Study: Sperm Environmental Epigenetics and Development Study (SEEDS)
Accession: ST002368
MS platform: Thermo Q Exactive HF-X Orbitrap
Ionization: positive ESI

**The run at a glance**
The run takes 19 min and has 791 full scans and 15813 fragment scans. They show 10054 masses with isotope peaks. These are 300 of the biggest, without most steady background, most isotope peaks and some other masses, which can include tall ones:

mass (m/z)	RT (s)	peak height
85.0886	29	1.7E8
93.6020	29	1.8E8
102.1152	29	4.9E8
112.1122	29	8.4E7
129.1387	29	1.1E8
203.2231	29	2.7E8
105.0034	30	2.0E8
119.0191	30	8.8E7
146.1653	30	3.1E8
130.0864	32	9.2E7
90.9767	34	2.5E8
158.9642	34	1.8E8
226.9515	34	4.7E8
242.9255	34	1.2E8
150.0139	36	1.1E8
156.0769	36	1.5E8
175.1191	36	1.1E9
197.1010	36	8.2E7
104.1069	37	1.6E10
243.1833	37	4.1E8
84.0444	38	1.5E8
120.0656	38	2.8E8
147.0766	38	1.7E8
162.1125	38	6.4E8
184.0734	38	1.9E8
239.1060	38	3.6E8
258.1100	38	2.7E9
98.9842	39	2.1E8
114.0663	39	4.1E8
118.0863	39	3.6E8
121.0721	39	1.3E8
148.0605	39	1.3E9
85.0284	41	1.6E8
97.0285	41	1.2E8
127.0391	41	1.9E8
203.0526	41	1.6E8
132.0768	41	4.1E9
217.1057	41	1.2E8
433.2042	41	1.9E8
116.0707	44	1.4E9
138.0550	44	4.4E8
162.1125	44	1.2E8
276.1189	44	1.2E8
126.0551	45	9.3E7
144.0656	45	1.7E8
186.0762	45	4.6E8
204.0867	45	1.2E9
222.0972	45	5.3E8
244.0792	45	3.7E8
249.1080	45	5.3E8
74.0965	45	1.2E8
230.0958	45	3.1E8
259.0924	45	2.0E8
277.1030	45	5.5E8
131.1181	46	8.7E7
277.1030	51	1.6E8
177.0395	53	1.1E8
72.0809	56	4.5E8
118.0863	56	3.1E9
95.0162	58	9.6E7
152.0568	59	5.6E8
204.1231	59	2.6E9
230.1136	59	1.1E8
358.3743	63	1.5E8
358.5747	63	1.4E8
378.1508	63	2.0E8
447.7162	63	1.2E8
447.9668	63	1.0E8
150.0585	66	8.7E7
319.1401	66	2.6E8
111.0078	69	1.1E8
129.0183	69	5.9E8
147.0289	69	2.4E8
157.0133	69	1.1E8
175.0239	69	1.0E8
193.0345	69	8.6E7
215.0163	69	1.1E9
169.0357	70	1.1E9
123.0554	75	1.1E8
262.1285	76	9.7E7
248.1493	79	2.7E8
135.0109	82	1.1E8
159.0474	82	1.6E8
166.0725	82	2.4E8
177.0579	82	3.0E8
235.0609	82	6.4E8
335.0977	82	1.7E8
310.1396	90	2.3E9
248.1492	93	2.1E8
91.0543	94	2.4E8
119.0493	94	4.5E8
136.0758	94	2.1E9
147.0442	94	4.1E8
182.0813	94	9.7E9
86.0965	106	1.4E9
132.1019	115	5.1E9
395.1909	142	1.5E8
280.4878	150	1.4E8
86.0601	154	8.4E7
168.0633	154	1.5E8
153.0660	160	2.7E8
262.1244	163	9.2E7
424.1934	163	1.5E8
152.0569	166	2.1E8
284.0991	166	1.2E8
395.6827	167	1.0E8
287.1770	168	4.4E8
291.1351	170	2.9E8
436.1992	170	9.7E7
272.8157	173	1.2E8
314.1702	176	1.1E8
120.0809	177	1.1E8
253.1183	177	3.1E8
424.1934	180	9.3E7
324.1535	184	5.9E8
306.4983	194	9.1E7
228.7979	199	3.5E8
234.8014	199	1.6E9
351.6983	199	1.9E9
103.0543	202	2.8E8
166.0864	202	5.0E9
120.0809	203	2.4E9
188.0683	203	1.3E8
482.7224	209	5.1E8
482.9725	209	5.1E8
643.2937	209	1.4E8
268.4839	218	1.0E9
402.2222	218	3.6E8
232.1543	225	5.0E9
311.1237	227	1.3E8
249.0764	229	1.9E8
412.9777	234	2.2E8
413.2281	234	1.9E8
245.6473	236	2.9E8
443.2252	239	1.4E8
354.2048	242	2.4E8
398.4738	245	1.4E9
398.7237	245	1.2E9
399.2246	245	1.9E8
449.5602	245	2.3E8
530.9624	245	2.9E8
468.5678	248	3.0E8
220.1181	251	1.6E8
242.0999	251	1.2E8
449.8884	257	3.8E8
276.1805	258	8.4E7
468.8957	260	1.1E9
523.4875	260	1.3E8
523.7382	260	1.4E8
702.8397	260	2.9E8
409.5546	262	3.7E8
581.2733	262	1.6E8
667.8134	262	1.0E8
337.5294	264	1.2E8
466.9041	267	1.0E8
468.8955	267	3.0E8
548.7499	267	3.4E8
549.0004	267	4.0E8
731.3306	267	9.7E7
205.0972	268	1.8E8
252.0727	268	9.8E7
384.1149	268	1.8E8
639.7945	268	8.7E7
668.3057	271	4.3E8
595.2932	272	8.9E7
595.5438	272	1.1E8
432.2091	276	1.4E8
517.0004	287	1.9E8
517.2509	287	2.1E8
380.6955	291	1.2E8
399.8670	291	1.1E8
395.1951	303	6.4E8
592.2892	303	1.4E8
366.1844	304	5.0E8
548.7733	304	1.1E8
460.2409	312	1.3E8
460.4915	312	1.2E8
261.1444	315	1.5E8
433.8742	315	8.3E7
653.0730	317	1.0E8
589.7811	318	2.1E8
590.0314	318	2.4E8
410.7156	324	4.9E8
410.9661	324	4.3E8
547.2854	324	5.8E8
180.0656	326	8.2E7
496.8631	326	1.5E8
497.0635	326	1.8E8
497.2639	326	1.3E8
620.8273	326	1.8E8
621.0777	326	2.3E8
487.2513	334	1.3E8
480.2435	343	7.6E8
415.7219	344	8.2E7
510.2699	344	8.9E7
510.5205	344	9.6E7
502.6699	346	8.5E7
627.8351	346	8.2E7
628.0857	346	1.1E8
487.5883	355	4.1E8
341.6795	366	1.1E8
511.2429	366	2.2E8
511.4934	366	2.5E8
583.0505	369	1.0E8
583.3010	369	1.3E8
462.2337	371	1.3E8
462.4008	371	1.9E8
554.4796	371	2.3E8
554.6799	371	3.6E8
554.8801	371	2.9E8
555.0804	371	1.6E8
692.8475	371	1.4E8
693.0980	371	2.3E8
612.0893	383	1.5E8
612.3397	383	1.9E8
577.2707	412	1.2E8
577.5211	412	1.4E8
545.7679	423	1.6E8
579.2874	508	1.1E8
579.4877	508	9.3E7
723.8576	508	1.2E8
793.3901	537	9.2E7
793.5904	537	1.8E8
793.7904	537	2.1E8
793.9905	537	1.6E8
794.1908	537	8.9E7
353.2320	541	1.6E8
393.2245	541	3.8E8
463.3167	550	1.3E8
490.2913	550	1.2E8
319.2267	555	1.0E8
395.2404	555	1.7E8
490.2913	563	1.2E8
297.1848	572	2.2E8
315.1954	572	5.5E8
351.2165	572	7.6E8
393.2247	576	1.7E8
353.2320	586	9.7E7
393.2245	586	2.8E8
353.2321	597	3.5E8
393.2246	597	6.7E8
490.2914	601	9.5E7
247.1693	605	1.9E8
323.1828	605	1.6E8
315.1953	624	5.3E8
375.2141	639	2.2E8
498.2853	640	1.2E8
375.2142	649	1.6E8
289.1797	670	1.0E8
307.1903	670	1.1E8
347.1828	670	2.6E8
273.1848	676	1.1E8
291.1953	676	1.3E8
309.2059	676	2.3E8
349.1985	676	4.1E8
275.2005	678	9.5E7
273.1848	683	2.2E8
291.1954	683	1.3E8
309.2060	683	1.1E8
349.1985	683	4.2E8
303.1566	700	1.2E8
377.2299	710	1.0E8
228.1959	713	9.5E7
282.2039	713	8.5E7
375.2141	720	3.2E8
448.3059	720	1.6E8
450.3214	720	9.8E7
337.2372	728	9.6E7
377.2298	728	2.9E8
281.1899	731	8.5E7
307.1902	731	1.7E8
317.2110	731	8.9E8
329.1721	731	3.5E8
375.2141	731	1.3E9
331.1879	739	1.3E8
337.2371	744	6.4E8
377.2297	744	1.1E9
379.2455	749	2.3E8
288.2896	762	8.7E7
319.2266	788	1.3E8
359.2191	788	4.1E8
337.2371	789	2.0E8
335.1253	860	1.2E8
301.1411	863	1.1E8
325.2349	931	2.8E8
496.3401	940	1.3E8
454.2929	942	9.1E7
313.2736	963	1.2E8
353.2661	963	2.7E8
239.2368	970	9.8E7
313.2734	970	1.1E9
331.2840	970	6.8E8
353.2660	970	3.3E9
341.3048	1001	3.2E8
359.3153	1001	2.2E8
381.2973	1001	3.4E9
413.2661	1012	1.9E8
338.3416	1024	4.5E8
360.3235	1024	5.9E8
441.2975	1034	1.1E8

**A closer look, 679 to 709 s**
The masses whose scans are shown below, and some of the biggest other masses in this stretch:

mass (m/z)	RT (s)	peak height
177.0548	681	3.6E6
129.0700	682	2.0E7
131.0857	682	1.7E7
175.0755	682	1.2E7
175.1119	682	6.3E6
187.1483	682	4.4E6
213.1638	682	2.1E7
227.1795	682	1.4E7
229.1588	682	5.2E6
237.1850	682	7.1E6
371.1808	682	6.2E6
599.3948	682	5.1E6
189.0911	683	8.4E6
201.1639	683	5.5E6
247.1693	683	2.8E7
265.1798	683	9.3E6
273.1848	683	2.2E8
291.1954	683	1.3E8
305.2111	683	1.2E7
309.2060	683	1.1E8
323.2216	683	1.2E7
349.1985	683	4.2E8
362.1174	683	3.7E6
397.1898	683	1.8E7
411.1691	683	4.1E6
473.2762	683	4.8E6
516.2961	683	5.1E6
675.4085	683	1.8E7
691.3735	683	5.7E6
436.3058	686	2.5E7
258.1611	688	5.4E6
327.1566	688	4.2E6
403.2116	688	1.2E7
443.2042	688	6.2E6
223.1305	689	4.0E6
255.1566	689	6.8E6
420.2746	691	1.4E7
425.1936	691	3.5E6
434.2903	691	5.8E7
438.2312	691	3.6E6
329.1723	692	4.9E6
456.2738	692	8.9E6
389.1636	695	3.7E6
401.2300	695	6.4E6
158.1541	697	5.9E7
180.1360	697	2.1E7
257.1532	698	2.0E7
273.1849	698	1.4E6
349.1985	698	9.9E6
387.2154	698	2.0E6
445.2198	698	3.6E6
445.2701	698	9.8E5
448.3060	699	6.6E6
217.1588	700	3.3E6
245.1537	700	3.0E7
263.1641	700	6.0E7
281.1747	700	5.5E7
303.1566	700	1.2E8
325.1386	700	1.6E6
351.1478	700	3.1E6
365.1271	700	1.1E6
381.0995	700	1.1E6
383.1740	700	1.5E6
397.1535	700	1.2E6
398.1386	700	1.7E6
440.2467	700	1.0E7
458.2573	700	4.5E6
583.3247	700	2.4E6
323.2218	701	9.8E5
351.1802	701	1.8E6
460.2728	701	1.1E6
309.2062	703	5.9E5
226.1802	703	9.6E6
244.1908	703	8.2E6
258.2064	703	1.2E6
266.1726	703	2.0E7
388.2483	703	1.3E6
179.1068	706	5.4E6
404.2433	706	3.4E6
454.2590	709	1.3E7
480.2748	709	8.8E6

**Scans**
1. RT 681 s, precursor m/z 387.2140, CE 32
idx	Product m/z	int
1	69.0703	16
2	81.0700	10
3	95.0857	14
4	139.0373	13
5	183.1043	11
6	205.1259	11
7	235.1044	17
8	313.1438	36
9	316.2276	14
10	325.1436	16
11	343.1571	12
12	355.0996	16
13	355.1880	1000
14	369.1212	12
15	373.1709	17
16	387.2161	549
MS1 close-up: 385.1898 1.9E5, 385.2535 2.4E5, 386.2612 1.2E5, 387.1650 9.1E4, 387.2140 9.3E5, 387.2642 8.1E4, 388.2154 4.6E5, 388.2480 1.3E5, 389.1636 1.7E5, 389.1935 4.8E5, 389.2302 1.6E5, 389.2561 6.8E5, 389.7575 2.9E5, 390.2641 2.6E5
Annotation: Tentative composition C21H32NaO5+. A better scan would help confirm this.
Peaks:
387.2161 precursor
355.1880 C20H28NaO4+

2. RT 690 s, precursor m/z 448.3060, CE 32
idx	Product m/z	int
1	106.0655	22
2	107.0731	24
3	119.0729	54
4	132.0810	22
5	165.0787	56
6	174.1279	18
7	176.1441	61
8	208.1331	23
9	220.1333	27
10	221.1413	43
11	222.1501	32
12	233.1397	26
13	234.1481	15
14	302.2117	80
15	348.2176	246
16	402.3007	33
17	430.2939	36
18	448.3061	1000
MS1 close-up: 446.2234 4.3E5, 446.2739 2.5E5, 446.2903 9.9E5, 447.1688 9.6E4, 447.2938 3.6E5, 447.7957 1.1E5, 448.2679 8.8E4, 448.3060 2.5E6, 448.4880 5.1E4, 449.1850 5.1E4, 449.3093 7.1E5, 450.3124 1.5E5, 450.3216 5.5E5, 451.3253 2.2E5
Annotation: The ion is C26H42NO5+.
Peaks:
448.3061 precursor
402.3007 C25H40NO3+
348.2176 C20H30NO4+
302.2117 C19H28NO2+
222.1501 C13H20NO2+
220.1333 C13H18NO2+
208.1331 C12H18NO2+
176.1441 C12H18N+
174.1279 C12H16N+
165.0787 C9H11NO2+•
132.0810 C9H10N+
119.0729 C8H9N+•
106.0655 C7H8N+

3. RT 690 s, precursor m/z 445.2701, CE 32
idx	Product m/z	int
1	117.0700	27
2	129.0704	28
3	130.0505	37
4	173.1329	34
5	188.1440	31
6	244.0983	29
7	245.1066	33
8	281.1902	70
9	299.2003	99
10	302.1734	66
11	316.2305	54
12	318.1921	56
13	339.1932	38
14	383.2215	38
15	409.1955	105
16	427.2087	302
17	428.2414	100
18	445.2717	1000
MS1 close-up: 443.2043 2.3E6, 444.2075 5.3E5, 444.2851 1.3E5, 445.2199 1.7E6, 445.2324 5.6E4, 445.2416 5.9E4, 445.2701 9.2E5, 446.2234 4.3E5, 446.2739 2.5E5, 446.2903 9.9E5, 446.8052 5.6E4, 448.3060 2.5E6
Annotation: Tentative composition C25H37N2O5+. A better scan would help confirm this. The spectrum may be mixed.

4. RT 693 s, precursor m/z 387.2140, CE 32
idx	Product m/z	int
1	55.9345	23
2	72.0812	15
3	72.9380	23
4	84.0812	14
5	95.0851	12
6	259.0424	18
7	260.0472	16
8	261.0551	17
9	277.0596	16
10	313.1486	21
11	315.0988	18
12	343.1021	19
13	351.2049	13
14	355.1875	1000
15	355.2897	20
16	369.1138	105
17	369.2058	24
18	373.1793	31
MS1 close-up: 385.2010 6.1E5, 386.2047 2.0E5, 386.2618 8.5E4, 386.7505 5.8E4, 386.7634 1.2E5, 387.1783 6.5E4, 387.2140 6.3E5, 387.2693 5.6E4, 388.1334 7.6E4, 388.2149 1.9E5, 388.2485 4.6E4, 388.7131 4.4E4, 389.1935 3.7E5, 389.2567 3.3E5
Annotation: The ion is C21H32NaO5+. A better scan would help confirm this.
Peaks:
355.1875 C20H28NaO4+

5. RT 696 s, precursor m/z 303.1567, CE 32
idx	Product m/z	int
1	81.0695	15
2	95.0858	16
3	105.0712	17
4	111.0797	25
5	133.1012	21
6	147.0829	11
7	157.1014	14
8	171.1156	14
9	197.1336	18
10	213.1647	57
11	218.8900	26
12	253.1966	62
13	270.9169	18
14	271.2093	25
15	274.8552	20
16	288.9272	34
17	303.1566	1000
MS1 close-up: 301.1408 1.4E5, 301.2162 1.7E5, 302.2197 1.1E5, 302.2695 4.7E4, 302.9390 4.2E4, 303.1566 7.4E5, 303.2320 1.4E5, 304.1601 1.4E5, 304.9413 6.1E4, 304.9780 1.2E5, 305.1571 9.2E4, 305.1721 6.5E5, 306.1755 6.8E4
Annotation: Tentative composition C16H24NaO4+. A better scan would help confirm this.

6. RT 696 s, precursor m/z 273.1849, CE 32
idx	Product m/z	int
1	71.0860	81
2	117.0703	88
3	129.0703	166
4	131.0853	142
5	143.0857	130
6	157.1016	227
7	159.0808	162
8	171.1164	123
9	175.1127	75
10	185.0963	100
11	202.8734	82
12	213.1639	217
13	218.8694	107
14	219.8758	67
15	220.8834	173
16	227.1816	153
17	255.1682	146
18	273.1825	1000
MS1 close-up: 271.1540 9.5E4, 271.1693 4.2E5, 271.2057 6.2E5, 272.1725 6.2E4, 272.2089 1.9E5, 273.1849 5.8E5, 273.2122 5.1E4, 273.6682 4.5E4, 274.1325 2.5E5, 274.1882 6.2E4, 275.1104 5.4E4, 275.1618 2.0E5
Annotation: Neutral losses: C2H4O2 to 213.1639. Small ions: 157.1016 C12H13+, 143.0857 C11H11+, 131.0853 C10H11+, 129.0703 C10H9+, 117.0703 C9H9+, 71.0860 C5H11+.

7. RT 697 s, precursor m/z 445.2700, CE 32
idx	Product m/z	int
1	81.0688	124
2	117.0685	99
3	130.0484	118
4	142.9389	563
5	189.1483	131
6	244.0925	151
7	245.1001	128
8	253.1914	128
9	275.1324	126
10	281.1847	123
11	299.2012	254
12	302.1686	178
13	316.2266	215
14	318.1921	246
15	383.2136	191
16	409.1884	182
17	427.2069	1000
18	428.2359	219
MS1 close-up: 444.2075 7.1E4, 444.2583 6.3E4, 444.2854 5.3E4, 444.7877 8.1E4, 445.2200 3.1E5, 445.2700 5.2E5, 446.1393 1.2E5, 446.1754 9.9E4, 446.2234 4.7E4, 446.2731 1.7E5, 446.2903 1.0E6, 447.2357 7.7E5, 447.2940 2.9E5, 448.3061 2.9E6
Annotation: Tentative composition C25H37N2O5+. A better scan would help confirm this.

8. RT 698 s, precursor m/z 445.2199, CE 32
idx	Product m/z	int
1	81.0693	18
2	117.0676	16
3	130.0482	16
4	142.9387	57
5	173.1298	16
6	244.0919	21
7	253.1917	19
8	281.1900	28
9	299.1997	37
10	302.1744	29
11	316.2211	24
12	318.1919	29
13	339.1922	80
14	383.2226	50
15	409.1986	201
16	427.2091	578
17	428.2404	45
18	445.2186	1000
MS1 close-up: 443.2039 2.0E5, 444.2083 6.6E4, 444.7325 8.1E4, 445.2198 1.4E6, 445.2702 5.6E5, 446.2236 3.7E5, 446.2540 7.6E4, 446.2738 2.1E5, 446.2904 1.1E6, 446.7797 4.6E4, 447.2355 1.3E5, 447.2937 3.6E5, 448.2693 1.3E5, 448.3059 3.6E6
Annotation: Tentative composition C23H34NaO7+.
Peaks:
445.2186 precursor
427.2091 C23H32NaO6+
339.1922 C20H28NaO3+
281.1900 C20H25O+

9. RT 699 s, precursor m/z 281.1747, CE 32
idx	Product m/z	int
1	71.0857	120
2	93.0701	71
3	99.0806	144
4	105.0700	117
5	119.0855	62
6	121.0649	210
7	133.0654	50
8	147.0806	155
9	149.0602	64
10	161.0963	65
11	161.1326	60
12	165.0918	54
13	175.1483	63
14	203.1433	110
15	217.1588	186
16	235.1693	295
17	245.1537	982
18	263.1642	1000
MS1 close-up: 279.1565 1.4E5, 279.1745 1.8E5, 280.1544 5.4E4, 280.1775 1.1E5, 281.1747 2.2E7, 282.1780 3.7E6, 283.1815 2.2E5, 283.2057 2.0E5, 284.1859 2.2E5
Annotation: Comes out with scan 5, and the two masses fit one molecule, C16H24O4, as [M+Na]+ there and [M+H]+ here. So this ion is probably C16H25O4+.
Peaks:
263.1642 C16H23O3+
245.1537 C16H21O2+
235.1693 C15H23O2+
217.1588 C15H21O+
203.1433 C14H19O+
175.1483 C13H19+
165.0918 C10H13O2+
161.1326 C12H17+
161.0963 C11H13O+
149.0602 C9H9O2+
147.0806 C10H11O+
133.0654 C9H9O+
121.0649 C8H9O+
119.0855 C9H11+
105.0700 C8H9+
99.0806 C6H11O+
93.0701 C7H9+
71.0857 C5H11+

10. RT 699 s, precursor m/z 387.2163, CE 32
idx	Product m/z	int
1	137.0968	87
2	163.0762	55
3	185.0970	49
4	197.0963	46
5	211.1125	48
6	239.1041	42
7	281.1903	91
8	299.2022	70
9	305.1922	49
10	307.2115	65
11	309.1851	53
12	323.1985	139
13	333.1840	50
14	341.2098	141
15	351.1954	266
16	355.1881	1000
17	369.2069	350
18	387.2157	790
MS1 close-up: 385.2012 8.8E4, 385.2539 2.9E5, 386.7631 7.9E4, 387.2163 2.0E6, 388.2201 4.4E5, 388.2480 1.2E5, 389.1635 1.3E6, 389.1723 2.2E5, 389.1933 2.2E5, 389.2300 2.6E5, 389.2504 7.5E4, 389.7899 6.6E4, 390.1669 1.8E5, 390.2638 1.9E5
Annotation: Tentative composition C23H31O5+. A better scan would help confirm this.

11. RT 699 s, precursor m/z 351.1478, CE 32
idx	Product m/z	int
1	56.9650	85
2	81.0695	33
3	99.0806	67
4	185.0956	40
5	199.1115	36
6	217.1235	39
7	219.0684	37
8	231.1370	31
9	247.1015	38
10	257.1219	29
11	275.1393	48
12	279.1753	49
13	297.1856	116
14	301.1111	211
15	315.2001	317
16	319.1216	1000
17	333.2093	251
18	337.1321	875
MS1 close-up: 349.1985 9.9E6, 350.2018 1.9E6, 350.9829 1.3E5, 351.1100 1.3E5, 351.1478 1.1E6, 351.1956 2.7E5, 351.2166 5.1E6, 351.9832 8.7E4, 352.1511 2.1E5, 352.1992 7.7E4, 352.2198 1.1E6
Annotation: Neutral losses: CH4O to 319.1216. Small ions: 99.0806 C6H11O+. The spectrum may be mixed.

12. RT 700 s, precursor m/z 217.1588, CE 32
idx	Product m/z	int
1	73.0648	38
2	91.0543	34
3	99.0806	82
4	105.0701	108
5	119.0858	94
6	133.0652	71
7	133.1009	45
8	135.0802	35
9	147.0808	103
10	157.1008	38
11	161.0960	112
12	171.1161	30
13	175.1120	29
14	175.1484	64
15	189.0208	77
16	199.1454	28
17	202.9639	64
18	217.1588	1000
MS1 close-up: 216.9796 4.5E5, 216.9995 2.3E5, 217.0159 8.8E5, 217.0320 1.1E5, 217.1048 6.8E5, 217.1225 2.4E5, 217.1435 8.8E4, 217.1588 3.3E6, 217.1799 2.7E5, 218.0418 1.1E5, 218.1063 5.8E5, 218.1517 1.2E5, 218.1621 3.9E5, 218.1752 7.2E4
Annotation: Elutes with scan 9, which has this ion among its fragments, so it may be a piece broken off in the ion source. Going by this scan only: The ion is C15H21O+.
Peaks:
217.1588 precursor
175.1484 C13H19+
175.1120 C12H15O+
171.1161 C13H15+
161.0960 C11H13O+
157.1008 C12H13+
147.0808 C10H11O+
135.0802 C9H11O+
133.1009 C10H13+
133.0652 C9H9O+
119.0858 C9H11+
105.0701 C8H9+
99.0806 C6H11O+
91.0543 C7H7+
73.0648 C4H9O+

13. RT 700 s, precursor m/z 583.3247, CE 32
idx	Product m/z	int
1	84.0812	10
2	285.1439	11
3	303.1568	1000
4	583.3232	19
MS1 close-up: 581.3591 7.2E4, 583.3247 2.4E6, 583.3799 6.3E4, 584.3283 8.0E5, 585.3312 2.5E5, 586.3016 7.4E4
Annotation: Elutes with scan 9, and the two masses fit one molecule, C16H24O4, as [M+H]+ there and [2M+Na]+ here. The ion is then C32H48NaO8+.
Peaks:
583.3232 precursor
303.1568 C16H24NaO4+

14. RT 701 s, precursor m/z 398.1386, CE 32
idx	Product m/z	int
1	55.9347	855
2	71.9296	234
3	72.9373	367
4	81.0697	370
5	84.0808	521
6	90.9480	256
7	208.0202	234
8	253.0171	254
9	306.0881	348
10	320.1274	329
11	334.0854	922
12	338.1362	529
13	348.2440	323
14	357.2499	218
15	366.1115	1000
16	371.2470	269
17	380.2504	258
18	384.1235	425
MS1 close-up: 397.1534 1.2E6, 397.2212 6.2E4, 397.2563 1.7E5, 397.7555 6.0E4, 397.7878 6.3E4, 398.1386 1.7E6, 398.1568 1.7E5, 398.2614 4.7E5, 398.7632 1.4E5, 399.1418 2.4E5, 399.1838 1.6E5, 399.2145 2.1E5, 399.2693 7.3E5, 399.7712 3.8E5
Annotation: Neutral losses: CH4O to 366.1115. Small ions: 84.0808 C5H10N+, 81.0697 C6H9+.

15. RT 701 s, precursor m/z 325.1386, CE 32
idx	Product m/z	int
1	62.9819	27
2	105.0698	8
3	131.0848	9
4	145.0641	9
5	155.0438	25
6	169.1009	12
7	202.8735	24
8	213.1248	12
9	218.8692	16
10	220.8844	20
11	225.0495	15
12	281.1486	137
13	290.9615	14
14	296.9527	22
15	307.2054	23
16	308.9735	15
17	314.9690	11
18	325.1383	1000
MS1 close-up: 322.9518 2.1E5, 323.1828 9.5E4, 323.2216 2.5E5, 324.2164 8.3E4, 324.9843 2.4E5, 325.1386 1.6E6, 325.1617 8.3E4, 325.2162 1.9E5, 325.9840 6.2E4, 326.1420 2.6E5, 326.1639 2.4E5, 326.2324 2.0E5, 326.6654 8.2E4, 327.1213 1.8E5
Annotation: Comes out with scan 9, and the two masses fit one molecule, C16H24O4, as [M+H]+ there and [M+2Na-H]+ here. Without that clue: Neutral losses: CO2 to 281.1486. Small ions: 169.1009 C13H13+, 105.0698 C8H9+.

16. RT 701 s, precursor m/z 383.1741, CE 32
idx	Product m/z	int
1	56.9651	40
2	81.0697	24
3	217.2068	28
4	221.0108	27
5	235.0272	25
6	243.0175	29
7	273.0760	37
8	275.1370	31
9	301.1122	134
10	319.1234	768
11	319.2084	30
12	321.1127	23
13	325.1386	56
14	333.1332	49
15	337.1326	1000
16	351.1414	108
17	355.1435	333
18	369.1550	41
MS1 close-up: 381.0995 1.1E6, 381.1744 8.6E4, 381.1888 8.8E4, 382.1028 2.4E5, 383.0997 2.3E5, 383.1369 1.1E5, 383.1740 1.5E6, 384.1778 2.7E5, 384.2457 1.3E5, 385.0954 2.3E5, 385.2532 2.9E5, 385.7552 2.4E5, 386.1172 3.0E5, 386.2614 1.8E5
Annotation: Neutral losses: C2H4 to 355.1435, C2H6O to 337.1326.

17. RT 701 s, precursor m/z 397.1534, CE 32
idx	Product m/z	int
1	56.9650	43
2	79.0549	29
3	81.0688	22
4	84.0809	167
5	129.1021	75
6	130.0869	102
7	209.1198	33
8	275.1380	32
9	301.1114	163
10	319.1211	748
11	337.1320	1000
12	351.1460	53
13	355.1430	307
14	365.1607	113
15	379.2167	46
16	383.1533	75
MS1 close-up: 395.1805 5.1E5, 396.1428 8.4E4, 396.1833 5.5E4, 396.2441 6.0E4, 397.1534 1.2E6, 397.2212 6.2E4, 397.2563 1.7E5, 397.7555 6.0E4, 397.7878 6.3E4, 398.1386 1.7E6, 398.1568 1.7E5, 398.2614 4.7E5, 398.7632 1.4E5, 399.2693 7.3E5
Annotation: Neutral losses: C2H2O to 355.1430, C2H4O2 to 337.1320. Small ions: 130.0869 C6H12NO2+, 129.1021 C6H13N2O+, 84.0809 C5H10N+.

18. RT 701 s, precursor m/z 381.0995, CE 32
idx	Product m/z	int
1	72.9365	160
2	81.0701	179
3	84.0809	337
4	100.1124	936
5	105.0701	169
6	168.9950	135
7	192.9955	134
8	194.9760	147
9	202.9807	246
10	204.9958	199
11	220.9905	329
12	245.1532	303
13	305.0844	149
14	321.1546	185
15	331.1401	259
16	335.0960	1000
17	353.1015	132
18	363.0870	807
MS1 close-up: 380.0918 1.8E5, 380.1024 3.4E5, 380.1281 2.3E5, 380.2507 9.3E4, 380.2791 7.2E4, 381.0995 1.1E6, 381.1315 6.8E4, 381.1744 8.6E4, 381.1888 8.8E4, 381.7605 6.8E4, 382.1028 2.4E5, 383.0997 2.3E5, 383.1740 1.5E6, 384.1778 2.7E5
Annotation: Small ions: 105.0701 C8H9+, 100.1124 C6H14N+, 84.0809 C5H10N+, 81.0701 C6H9+.

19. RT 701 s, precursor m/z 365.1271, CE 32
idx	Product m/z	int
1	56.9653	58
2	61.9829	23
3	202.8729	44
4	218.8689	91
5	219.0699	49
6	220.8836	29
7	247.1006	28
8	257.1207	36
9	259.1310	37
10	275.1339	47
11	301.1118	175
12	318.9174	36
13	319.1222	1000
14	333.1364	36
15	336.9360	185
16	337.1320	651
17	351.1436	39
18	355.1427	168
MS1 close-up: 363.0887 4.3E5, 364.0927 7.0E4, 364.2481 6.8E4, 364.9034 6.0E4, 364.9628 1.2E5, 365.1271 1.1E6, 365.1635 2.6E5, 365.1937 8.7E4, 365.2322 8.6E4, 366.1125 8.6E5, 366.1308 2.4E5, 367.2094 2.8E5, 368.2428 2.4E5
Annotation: Tentative composition C16H21N4O4S+. Another ion of the same compound would help confirm this.
Peaks:
337.1320 C15H21N4O3S+
319.1222 C15H19N4O2S+
301.1118 C15H17N4OS+
219.0699 C10H11N4S+

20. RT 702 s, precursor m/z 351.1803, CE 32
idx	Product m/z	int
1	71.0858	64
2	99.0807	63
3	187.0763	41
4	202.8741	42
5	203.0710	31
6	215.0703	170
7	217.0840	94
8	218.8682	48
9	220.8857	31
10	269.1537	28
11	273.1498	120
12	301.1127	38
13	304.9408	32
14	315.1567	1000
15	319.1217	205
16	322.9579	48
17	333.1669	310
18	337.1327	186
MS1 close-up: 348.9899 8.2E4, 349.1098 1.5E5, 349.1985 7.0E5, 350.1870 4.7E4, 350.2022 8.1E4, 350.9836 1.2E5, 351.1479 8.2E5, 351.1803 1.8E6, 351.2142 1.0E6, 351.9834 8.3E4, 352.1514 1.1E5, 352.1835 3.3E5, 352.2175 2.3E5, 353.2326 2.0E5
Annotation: Tentative composition C19H27O6+. The call may need more than this one scan. The spectrum may be mixed.

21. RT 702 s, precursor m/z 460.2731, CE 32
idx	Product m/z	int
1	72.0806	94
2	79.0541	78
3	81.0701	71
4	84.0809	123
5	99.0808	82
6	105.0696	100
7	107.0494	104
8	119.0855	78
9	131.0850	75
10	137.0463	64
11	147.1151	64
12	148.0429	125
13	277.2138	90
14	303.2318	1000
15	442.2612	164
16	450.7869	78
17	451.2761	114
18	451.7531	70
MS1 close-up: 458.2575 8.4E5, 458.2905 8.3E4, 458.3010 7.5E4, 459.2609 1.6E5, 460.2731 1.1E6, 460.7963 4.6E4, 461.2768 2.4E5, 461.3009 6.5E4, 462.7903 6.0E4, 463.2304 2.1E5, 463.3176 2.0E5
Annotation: Tentative composition C23H42NO6S+. Another ion of the same compound would help confirm this.
Peaks:
442.2612 C23H40NO5S+
303.2318 C20H31O2+
148.0429 C5H10NO2S+
131.0850 C10H11+
119.0855 C9H11+
107.0494 C7H7O+
105.0696 C8H9+
99.0808 C6H11O+
84.0809 C5H10N+
81.0701 C6H9+
79.0541 C6H7+
72.0806 C4H10N+

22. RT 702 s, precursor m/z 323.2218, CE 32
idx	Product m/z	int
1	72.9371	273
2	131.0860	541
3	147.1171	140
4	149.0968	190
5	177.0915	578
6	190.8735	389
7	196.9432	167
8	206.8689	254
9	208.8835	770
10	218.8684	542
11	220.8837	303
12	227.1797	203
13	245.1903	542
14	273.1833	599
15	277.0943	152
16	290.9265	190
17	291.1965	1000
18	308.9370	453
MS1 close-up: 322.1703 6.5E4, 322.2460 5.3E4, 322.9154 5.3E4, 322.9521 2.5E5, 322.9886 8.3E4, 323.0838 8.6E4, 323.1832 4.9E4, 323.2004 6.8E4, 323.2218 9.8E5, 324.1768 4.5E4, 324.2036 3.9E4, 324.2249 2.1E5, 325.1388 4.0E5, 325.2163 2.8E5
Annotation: Tentative composition C19H31O4+.

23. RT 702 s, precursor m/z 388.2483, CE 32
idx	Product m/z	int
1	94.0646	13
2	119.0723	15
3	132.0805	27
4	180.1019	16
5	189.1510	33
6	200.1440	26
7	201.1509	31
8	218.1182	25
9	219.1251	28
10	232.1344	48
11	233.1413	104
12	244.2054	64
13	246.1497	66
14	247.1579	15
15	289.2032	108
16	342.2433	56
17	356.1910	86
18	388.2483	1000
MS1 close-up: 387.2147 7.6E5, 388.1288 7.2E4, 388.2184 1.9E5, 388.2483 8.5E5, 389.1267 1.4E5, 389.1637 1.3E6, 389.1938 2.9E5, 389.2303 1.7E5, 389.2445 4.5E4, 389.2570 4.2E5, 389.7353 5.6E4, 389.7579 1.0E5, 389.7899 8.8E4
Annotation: Tentative composition C23H34NO4+.
Peaks:
388.2483 precursor
342.2433 C22H32NO2+
289.2032 C18H27NO2+•
247.1579 C15H21NO2+•
246.1497 C15H20NO2+
244.2054 C17H26N+
233.1413 C14H19NO2+•
232.1344 C14H18NO2+
219.1251 C13H17NO2+•
218.1182 C13H16NO2+
201.1509 C14H19N+•
200.1440 C14H18N+
189.1510 C13H19N+•
180.1019 C10H14NO2+
132.0805 C9H10N+
119.0723 C8H9N+•
94.0646 C6H8N+

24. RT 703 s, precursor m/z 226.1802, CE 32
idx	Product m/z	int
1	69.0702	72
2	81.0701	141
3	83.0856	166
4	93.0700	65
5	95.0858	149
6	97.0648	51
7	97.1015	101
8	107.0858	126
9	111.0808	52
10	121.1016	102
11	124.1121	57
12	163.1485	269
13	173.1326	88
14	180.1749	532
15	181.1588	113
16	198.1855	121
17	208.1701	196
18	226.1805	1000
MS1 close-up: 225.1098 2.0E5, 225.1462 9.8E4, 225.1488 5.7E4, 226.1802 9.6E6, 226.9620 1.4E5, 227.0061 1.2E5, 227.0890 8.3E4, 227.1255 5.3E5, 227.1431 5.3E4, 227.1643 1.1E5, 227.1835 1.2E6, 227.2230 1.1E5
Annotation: The ion is C13H24NO2+.
Peaks:
226.1805 precursor
208.1701 C13H22NO+
198.1855 C12H24NO+
181.1588 C12H21O+
180.1749 C12H22N+
173.1326 C13H17+
163.1485 C12H19+
124.1121 C8H14N+
121.1016 C9H13+
111.0808 C7H11O+
107.0858 C8H11+
97.1015 C7H13+
97.0648 C6H9O+
95.0858 C7H11+
93.0700 C7H9+
83.0856 C6H11+
81.0701 C6H9+
69.0702 C5H9+

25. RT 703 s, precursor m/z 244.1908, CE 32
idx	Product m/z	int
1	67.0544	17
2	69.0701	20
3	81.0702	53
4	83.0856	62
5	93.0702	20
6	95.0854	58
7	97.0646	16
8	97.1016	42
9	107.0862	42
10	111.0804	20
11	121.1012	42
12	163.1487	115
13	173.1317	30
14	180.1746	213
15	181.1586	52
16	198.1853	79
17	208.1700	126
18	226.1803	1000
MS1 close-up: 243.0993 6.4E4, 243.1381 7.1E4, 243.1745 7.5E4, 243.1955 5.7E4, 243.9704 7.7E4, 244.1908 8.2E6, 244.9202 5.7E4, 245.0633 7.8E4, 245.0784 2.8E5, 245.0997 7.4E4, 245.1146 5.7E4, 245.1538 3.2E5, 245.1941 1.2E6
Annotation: The ion is C13H26NO3+.
Peaks:
226.1803 C13H24NO2+
208.1700 C13H22NO+
198.1853 C12H24NO+
181.1586 C12H21O+
180.1746 C12H22N+
163.1487 C12H19+
121.1012 C9H13+
107.0862 C8H11+
97.1016 C7H13+
95.0854 C7H11+
83.0856 C6H11+
81.0702 C6H9+

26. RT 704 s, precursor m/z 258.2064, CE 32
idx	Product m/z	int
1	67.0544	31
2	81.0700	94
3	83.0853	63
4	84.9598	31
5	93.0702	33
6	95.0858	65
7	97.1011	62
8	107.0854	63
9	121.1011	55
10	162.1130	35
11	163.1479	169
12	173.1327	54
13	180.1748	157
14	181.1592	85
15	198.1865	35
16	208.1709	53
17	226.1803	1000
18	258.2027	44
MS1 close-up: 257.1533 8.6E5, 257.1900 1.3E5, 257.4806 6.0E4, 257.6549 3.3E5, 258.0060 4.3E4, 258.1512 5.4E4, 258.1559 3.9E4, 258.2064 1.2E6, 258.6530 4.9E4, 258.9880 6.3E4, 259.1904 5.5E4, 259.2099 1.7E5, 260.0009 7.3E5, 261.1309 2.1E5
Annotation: The ion is C14H28NO3+.
Peaks:
226.1803 C13H24NO2+
181.1592 C12H21O+
180.1748 C12H22N+
173.1327 C13H17+
163.1479 C12H19+
121.1011 C9H13+
107.0854 C8H11+
97.1011 C7H13+
95.0858 C7H11+
83.0853 C6H11+
81.0700 C6H9+

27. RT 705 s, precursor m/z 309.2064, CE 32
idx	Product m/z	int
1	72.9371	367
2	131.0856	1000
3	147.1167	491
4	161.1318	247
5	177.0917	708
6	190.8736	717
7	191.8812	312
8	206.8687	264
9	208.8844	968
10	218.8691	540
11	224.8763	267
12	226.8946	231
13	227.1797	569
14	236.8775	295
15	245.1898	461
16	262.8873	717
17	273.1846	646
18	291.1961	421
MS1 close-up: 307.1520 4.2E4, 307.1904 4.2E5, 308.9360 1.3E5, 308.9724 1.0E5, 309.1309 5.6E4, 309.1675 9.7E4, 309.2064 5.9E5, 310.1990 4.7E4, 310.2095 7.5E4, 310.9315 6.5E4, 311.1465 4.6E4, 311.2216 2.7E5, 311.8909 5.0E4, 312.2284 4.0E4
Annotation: Neutral losses: H2O to 291.1961, 2 H2O to 273.1846, CH2O2 + H2O to 245.1898. Small ions: 147.1167 C11H15+, 131.0856 C10H11+.

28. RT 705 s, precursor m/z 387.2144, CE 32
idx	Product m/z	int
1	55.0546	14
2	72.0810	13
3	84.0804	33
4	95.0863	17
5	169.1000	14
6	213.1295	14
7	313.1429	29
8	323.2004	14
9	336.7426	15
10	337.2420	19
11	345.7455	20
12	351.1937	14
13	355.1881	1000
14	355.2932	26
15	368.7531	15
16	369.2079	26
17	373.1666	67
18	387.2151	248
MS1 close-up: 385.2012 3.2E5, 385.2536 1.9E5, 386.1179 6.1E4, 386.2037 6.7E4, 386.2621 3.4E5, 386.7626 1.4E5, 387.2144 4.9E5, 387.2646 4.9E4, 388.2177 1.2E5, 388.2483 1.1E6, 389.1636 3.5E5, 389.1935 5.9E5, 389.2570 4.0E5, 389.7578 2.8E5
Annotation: The ion is C21H32NaO5+. A better scan would help confirm this.
Peaks:
387.2151 precursor
355.1881 C20H28NaO4+

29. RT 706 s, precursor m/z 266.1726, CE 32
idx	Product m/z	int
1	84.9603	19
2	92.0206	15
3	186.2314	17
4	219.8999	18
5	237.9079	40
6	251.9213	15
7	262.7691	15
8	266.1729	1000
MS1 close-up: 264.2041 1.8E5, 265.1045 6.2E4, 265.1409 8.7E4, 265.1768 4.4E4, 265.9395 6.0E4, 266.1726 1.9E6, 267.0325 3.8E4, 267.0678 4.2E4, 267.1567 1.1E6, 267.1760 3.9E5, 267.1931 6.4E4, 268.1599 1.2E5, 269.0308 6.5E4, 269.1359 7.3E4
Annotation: Elutes with scan 25, and the two masses fit one molecule, C13H25NO3, as [M+H]+ there and [M+Na]+ here. The ion is then C13H25NNaO3+.

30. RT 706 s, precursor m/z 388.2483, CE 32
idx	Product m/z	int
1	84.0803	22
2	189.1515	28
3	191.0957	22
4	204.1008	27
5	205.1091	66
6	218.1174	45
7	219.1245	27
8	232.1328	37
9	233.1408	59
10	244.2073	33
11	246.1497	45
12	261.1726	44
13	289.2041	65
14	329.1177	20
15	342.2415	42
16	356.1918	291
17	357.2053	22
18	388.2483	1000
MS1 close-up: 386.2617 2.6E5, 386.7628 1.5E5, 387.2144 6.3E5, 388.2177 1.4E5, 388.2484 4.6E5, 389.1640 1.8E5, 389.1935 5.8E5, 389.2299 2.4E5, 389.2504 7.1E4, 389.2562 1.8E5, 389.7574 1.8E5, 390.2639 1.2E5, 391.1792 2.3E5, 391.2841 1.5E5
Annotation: Tentative composition C23H34NO4+.

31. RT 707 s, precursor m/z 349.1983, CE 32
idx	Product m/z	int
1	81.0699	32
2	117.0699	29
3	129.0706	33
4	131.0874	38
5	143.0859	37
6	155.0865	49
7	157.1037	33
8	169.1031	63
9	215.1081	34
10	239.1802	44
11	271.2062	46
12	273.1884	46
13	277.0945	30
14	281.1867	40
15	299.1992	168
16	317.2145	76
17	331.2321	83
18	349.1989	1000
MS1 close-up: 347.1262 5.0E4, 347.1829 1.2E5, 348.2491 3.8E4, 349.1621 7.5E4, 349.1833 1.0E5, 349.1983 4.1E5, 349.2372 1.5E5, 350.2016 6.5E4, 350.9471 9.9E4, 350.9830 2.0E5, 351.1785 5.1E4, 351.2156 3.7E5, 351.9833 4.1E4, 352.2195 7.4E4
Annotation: Small ions: 143.0859 C11H11+, 129.0706 C10H9+, 117.0699 C9H9+, 81.0699 C6H9+.

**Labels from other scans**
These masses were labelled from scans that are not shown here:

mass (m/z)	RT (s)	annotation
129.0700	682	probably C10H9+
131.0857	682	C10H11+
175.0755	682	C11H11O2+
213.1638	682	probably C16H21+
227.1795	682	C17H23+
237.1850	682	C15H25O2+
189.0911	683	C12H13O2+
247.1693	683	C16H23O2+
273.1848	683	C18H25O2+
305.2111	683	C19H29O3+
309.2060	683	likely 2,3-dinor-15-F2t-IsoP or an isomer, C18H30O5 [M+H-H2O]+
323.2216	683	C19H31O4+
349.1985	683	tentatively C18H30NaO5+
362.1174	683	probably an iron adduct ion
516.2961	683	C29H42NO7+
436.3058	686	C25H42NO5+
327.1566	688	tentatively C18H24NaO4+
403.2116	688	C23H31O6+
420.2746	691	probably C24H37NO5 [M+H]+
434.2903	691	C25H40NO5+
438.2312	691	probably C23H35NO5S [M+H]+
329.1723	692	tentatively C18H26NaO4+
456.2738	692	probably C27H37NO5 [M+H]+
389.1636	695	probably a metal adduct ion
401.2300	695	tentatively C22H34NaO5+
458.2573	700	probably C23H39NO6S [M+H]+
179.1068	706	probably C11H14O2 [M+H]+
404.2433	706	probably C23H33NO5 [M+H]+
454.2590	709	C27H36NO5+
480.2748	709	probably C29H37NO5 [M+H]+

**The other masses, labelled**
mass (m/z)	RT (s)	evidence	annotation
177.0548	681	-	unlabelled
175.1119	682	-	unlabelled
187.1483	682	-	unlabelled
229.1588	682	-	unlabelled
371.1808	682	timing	probably [M+2Na-H]+ of the molecule that gives 309.2060 (likely 2,3-dinor-15-F2t-IsoP or an isomer)
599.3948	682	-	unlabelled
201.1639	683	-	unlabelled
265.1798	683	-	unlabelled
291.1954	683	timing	probably [M+H-2H2O]+ of the molecule that gives 309.2060 (likely 2,3-dinor-15-F2t-IsoP or an isomer)
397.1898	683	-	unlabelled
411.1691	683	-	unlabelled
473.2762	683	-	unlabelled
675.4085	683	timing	probably [2M+Na]+ of the molecule that gives 309.2060 (likely 2,3-dinor-15-F2t-IsoP or an isomer)
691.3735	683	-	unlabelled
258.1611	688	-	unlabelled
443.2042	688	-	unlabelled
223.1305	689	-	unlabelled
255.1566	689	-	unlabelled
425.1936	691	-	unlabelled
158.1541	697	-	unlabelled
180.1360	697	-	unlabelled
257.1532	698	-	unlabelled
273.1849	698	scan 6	unlabelled
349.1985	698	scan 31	unlabelled
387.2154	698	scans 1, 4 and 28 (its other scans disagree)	tentatively C21H32NaO5+
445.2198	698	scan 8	tentatively C23H34NaO7+
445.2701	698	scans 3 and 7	tentatively C25H37N2O5+ (the spectrum may be mixed)
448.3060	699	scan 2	C26H42NO5+
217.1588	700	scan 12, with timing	C15H21O+, probably an in-source fragment of the molecule that gives 281.1747 (C16H24O4)
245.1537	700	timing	probably [M+H-2H2O]+ of the molecule that gives 281.1747 (C16H24O4)
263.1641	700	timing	probably [M+H-H2O]+ of the molecule that gives 281.1747 (C16H24O4)
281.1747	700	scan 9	probably C16H24O4 [M+H]+
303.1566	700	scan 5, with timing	probably [M+Na]+ of the molecule that gives 281.1747 (C16H24O4)
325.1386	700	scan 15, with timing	probably [M+2Na-H]+ of the molecule that gives 281.1747 (C16H24O4)
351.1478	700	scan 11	unlabelled
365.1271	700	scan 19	tentatively C16H21N4O4S+
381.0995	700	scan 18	unlabelled
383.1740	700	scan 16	unlabelled
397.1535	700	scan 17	unlabelled
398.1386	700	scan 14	unlabelled
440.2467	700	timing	probably [M+H-H2O]+ of the molecule that gives 458.2573 (C23H39NO6S)
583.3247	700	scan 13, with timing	probably [2M+Na]+ of the molecule that gives 281.1747 (C16H24O4)
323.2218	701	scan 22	tentatively C19H31O4+
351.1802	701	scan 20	tentatively C19H27O6+ (the spectrum may be mixed)
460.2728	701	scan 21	tentatively C23H42NO6S+
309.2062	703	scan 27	unlabelled
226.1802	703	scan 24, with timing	probably [M+H-H2O]+ of the molecule that gives 244.1908 (C13H25NO3)
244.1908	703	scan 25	C13H26NO3+, which with 266.1726 and 226.1802 fits [M+H]+ of C13H25NO3
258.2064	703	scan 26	C14H28NO3+
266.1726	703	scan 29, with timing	probably [M+Na]+ of the molecule that gives 244.1908 (C13H25NO3)
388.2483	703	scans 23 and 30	tentatively C23H34NO4+

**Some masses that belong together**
- At 683 s, 4 masses probably come from one molecule, likely 2,3-dinor-15-F2t-IsoP or an isomer (C18H30O5): 309.2060 [M+H-H2O]+, 291.1954 [M+H-2H2O]+, 371.1808 [M+2Na-H]+ and 675.4085 [2M+Na]+.
- At 700 s, 7 masses probably come from one molecule, C16H24O4: 281.1747 [M+H]+, 303.1566 [M+Na]+, 263.1641 [M+H-H2O]+, 245.1537 [M+H-2H2O]+, 325.1386 [M+2Na-H]+, 583.3247 [2M+Na]+ and 217.1588 fragment.
- At 700 s, 2 masses probably come from one molecule, C23H39NO6S: 458.2573 [M+H]+ and 440.2467 [M+H-H2O]+.
- At 703 s, 3 masses probably come from one molecule, C13H25NO3: 244.1908 [M+H]+, 266.1726 [M+Na]+ and 226.1802 [M+H-H2O]+.